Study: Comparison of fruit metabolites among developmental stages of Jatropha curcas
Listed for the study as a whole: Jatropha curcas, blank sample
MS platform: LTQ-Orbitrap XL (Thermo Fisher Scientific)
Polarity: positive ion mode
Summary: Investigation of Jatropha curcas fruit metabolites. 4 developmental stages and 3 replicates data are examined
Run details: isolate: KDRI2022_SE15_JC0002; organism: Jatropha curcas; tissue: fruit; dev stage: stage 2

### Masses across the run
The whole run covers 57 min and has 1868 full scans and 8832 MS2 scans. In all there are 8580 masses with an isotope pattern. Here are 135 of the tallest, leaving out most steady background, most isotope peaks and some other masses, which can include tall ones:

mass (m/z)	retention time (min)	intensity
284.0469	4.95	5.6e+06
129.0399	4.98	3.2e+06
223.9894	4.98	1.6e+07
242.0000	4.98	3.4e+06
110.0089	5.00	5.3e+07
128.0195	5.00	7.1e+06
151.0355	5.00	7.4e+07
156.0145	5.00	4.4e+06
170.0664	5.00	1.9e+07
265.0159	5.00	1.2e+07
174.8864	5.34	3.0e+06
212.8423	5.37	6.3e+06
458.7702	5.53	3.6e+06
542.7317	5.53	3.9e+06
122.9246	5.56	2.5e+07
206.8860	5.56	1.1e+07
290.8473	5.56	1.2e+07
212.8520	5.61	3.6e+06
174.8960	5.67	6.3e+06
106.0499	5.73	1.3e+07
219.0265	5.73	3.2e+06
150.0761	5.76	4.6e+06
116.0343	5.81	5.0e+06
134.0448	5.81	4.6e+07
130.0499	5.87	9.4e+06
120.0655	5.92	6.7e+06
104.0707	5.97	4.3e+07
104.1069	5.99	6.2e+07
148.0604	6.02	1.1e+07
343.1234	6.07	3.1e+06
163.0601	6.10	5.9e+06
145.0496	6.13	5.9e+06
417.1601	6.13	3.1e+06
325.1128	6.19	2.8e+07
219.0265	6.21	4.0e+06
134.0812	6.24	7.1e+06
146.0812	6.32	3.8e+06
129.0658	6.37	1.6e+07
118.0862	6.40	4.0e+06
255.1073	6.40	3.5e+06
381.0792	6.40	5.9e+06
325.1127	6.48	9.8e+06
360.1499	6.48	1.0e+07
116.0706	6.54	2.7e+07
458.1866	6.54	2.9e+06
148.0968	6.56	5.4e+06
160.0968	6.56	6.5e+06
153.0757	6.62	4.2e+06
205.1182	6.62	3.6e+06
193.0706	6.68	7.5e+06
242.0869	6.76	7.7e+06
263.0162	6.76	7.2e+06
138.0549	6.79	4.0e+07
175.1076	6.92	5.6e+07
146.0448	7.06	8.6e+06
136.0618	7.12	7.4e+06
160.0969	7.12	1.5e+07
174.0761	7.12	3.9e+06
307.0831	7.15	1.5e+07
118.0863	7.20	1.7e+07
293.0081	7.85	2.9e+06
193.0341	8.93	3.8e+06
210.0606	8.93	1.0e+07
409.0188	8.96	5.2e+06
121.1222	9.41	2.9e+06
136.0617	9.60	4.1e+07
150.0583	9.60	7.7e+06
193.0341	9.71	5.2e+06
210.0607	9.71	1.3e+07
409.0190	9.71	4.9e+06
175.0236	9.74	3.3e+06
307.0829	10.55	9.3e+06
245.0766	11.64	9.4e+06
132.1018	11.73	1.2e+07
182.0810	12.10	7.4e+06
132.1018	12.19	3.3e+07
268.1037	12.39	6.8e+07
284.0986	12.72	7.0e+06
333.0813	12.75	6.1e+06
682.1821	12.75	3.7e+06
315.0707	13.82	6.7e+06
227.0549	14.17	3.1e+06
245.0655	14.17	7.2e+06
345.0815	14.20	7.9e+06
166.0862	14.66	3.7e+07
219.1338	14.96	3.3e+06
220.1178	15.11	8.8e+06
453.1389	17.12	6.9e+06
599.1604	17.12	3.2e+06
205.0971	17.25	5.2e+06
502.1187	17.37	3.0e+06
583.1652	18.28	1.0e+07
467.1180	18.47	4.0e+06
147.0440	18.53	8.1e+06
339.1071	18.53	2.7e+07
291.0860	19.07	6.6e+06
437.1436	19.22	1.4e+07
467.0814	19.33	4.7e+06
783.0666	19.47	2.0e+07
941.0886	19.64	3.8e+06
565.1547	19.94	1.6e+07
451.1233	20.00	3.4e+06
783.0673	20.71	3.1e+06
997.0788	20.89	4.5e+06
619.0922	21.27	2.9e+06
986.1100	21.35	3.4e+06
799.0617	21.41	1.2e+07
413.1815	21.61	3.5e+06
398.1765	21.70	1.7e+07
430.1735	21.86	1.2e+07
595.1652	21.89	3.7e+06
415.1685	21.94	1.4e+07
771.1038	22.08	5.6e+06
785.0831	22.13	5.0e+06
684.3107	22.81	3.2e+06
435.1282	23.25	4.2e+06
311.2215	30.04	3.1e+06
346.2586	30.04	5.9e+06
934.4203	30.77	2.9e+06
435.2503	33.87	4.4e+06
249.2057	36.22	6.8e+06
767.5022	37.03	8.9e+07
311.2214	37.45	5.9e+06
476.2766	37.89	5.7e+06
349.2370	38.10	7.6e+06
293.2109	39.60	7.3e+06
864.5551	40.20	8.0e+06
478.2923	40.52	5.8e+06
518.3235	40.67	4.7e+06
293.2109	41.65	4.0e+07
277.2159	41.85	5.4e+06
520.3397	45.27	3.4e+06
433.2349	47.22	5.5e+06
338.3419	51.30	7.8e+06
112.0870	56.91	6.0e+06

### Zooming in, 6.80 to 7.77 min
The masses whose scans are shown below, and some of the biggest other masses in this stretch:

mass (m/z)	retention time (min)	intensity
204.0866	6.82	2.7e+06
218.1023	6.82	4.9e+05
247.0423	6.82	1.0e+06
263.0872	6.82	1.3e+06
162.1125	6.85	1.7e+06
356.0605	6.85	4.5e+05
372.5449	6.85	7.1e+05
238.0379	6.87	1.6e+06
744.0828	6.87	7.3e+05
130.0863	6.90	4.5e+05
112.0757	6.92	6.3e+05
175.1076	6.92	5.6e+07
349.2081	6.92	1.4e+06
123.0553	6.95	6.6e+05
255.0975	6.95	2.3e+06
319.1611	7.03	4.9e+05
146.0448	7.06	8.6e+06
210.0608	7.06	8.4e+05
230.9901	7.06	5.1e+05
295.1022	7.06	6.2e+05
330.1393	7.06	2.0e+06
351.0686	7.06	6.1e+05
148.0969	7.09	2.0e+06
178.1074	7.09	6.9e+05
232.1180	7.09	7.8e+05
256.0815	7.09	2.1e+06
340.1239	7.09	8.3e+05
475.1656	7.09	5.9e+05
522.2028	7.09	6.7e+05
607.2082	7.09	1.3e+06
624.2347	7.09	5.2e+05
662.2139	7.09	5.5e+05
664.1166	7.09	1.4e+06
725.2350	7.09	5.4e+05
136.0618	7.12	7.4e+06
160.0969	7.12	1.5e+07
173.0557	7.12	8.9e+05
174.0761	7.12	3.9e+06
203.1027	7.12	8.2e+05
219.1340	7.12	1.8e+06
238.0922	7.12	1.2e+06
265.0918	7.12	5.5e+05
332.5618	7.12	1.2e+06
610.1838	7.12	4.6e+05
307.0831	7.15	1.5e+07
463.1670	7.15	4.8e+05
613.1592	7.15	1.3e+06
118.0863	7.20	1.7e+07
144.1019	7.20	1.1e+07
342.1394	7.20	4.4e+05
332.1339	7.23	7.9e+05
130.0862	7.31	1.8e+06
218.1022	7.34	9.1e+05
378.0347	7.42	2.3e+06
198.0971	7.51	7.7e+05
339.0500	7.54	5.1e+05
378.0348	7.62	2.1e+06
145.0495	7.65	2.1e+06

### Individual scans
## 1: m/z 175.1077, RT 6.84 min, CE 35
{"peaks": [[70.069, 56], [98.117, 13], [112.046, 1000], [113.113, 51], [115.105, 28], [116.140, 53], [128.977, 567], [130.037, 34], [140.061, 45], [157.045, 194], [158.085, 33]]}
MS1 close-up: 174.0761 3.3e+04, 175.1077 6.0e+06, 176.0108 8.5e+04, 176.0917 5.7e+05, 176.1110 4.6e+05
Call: Ion formula probably C7H15N2O3+. A better scan would help confirm this. Some main peaks are unassigned, so the spectrum may be mixed.

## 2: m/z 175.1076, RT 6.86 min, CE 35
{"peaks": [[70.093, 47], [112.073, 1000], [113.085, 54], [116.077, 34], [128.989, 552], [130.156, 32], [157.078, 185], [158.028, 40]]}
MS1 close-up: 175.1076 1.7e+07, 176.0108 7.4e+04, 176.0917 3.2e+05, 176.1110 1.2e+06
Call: Ion formula probably C7H15N2O3+. A better scan would help confirm this. Some main peaks are unassigned, so the spectrum may be mixed.

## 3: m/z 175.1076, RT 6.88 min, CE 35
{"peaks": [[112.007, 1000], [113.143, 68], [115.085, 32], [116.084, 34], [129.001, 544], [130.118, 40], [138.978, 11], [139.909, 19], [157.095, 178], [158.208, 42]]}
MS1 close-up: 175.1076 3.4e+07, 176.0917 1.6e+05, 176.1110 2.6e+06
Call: Ion formula probably C7H15N2O3+. A better scan would help confirm this. Some main peaks are unassigned, so the spectrum may be mixed.

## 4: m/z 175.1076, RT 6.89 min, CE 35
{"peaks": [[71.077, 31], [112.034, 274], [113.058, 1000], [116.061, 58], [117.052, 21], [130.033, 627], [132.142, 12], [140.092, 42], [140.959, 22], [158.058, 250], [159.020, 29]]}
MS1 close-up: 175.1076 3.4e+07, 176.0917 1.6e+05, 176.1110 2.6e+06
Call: Ion formula probably C7H15N2O3+. A better scan would help confirm this. Some main peaks are unassigned, so the spectrum may be mixed.

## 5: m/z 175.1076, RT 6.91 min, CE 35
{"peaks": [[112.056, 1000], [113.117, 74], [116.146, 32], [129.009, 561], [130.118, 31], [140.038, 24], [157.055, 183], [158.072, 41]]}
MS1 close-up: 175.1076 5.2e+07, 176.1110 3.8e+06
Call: Ion formula probably C7H15N2O3+. A better scan would help confirm this. Some main peaks are unassigned, so the spectrum may be mixed.

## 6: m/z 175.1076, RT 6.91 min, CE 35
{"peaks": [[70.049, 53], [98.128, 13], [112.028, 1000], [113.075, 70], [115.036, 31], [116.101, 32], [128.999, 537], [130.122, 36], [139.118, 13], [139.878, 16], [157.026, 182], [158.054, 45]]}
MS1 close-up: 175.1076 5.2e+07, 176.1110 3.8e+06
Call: Ion formula probably C7H15N2O3+. A better scan would help confirm this.

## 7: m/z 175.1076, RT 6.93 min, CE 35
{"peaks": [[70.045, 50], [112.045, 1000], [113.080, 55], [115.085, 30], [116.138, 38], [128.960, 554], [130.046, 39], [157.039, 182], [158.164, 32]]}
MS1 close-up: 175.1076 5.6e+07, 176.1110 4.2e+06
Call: Ion formula probably C7H15N2O3+. A better scan would help confirm this. Some main peaks are unassigned, so the spectrum may be mixed.

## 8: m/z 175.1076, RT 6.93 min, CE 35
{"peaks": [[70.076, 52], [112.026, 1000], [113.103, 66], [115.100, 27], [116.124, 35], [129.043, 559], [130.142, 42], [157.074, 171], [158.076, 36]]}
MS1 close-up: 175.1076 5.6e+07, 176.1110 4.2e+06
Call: Ion formula probably C7H15N2O3+. A better scan would help confirm this.

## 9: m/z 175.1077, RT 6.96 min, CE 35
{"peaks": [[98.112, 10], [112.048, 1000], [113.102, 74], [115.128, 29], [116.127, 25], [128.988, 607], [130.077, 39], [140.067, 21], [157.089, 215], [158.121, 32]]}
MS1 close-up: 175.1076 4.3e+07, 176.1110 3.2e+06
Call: Ion formula probably C7H15N2O3+. A better scan would help confirm this. Some main peaks are unassigned, so the spectrum may be mixed.

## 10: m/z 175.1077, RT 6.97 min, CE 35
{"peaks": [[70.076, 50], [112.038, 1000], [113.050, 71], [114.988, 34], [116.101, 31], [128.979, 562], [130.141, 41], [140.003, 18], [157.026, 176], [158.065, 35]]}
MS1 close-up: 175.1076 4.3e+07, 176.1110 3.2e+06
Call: Ion formula probably C7H15N2O3+. A better scan would help confirm this.
Possible structures for C7H11NO3 [M+NH4]+ (probability): ethyl (3R)-4-cyano-3-hydroxybutanoate, CCOC(=O)CC(O)CC#N (0.11); not listed (0.89)

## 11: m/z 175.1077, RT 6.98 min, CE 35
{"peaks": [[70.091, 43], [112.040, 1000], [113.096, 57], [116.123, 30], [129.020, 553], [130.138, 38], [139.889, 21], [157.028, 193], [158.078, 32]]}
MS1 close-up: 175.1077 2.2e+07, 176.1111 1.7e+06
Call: Ion formula probably C7H15N2O3+. A better scan would help confirm this.
Possible structures for C7H11NO3 [M+NH4]+ (probability): ethyl (3R)-4-cyano-3-hydroxybutanoate, CCOC(=O)CC(O)CC#N (0.11); not listed (0.89)

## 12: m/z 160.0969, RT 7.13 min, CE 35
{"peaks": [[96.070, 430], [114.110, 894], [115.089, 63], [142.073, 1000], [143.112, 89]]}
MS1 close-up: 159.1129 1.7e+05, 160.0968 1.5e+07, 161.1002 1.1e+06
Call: Ion formula probably C7H14NO3+. A better scan would help confirm this. Some main peaks are unassigned, so the spectrum may be mixed.

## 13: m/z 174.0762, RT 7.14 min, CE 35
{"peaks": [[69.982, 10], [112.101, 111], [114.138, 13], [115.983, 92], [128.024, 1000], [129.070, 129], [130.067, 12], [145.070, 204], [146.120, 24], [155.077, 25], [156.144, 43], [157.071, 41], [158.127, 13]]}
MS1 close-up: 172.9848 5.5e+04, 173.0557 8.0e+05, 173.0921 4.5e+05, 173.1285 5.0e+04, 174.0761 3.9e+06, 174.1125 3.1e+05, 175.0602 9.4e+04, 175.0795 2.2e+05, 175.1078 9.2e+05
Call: Ion formula probably C7H12NO4+. A better scan would help confirm this. Some main peaks are unassigned, so the spectrum may be mixed.

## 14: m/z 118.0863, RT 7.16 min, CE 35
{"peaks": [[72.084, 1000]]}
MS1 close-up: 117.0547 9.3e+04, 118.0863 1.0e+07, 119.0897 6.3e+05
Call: Composition C5H12NO2+; not identified further. A better scan would help confirm this.

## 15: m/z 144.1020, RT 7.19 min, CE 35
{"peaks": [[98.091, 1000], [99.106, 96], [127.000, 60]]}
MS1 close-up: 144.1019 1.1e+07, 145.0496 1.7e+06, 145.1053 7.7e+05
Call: Ion formula probably C7H14NO2+. Some main peaks are unassigned, so the spectrum may be mixed.

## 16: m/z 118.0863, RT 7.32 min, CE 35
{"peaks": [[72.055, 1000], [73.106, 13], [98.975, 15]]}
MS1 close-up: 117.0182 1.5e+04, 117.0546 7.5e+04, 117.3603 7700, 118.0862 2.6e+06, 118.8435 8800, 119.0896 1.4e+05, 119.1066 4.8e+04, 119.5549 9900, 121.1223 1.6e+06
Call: Ion formula probably C5H12NO2+. Some main peaks are unassigned, so the spectrum may be mixed.

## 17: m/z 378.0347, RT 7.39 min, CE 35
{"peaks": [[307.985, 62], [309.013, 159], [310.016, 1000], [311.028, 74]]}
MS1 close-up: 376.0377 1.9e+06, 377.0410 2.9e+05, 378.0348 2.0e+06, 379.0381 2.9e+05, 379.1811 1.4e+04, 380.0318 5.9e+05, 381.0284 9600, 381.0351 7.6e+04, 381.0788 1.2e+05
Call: Likely inorganic or metal-containing ion. A better scan would help confirm this.

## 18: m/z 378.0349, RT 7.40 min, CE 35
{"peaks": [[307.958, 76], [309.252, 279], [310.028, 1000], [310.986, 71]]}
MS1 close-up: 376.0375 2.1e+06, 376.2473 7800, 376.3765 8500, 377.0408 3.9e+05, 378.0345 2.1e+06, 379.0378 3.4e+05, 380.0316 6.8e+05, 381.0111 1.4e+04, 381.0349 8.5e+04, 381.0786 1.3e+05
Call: Likely inorganic or metal-containing ion. A better scan would help confirm this.

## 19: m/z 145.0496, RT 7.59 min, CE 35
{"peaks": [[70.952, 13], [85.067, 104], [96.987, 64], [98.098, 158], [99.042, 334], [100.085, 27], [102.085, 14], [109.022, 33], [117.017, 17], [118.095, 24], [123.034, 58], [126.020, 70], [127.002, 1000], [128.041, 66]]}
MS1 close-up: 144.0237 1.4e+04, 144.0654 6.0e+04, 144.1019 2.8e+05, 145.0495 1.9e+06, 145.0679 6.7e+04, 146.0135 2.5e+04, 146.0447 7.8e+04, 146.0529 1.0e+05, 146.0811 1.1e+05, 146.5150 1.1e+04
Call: Ion formula probably C6H9O4+. Some main peaks are unassigned, so the spectrum may be mixed.

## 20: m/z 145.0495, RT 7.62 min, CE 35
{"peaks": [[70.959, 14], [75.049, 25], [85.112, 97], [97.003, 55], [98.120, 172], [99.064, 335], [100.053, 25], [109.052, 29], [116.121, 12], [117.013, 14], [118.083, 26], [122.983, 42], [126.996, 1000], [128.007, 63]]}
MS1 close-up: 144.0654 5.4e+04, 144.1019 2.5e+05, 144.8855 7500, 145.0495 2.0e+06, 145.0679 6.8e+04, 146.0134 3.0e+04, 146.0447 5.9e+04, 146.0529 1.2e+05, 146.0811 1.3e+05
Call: Ion formula probably C6H9O4+. A better scan would help confirm this. Some main peaks are unassigned, so the spectrum may be mixed.

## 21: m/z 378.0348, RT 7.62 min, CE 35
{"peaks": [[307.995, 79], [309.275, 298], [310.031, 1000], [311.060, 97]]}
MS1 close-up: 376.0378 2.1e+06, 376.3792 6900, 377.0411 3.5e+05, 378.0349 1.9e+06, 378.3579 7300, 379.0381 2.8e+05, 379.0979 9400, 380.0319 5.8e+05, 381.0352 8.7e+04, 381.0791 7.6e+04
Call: Likely inorganic or metal-containing ion. A better scan would help confirm this.

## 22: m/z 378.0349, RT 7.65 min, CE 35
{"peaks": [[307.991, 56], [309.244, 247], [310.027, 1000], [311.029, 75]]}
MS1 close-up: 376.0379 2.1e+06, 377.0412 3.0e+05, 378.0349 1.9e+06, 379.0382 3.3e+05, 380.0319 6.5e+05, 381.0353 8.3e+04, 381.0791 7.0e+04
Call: Likely inorganic or metal-containing ion. A better scan would help confirm this.

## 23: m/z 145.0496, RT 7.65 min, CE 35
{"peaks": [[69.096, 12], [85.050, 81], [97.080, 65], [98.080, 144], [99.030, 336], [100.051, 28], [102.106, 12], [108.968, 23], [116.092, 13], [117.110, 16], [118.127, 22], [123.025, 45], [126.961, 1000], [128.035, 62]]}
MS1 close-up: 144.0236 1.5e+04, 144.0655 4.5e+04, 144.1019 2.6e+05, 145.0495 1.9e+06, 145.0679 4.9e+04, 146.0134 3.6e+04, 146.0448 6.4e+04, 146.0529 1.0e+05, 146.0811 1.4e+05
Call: Ion formula probably C6H9O4+. A better scan would help confirm this. Some main peaks are unassigned, so the spectrum may be mixed.

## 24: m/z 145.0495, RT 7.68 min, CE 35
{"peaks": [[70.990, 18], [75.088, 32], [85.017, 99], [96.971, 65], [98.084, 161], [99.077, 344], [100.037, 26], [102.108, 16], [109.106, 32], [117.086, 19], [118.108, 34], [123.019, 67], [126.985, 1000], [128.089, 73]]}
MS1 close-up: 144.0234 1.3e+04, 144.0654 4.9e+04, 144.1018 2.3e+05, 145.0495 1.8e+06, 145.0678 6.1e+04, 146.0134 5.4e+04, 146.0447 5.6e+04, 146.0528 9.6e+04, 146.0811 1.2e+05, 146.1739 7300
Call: Ion formula probably C6H9O4+. A better scan would help confirm this. Some main peaks are unassigned, so the spectrum may be mixed.

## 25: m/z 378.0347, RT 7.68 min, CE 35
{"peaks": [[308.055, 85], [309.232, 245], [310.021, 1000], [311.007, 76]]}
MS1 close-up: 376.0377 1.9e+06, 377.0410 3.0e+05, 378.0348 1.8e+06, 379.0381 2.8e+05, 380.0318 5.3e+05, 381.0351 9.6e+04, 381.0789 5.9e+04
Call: Likely inorganic or metal-containing ion. A better scan would help confirm this.

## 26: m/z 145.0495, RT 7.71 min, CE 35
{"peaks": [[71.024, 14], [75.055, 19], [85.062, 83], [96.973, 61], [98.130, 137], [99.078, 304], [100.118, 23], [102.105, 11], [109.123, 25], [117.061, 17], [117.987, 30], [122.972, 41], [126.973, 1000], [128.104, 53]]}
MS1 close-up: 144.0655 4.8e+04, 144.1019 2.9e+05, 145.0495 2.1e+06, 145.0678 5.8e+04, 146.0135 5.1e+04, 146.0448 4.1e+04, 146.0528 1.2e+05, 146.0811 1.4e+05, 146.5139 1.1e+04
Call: Ion formula probably C6H9O4+. Some main peaks are unassigned, so the spectrum may be mixed.

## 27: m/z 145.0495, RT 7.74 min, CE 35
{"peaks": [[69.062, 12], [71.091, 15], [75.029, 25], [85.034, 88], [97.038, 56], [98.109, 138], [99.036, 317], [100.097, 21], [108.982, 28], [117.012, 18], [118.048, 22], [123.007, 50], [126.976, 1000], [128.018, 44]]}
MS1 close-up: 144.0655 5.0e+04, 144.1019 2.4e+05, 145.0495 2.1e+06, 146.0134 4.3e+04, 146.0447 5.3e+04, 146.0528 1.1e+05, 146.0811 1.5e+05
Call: Ion formula probably C6H9O4+. Some main peaks are unassigned, so the spectrum may be mixed.

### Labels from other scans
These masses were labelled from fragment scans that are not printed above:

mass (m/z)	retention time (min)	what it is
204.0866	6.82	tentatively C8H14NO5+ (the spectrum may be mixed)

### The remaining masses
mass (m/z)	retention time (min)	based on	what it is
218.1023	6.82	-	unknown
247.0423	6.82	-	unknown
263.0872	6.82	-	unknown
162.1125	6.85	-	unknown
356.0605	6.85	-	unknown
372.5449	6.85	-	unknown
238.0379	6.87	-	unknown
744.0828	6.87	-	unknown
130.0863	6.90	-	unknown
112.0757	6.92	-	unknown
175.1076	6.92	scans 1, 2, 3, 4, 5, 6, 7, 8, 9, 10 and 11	tentatively C7H15N2O3+ (the spectrum may be mixed)
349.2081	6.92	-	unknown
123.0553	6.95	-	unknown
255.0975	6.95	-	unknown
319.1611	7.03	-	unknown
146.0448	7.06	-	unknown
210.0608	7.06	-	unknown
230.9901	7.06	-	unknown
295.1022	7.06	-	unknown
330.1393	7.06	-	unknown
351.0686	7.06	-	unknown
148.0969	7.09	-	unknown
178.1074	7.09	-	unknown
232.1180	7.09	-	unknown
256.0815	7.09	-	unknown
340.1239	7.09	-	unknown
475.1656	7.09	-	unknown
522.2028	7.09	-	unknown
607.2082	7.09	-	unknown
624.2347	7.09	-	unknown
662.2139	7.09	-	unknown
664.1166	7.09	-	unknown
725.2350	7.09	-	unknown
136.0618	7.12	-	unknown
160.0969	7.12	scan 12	tentatively C7H14NO3+ (the spectrum may be mixed)
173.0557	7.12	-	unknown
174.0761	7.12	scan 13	tentatively C7H12NO4+ (the spectrum may be mixed)
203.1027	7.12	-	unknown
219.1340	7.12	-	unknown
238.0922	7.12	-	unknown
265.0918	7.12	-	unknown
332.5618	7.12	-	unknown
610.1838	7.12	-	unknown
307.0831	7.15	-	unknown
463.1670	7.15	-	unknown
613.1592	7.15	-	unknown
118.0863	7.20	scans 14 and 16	probably C5H12NO2+
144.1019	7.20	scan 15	tentatively C7H14NO2+ (the spectrum may be mixed)
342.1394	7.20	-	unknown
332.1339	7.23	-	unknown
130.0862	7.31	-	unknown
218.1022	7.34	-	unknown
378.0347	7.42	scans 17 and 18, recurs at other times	probably an inorganic or metal-containing ion (perhaps background, or a peak's tail)
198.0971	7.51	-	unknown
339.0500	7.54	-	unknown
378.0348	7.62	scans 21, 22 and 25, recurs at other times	probably an inorganic or metal-containing ion (perhaps background, or a peak's tail)
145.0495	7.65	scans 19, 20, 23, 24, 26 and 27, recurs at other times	tentatively C6H9O4+ (the spectrum may be mixed) (perhaps background, or a peak's tail)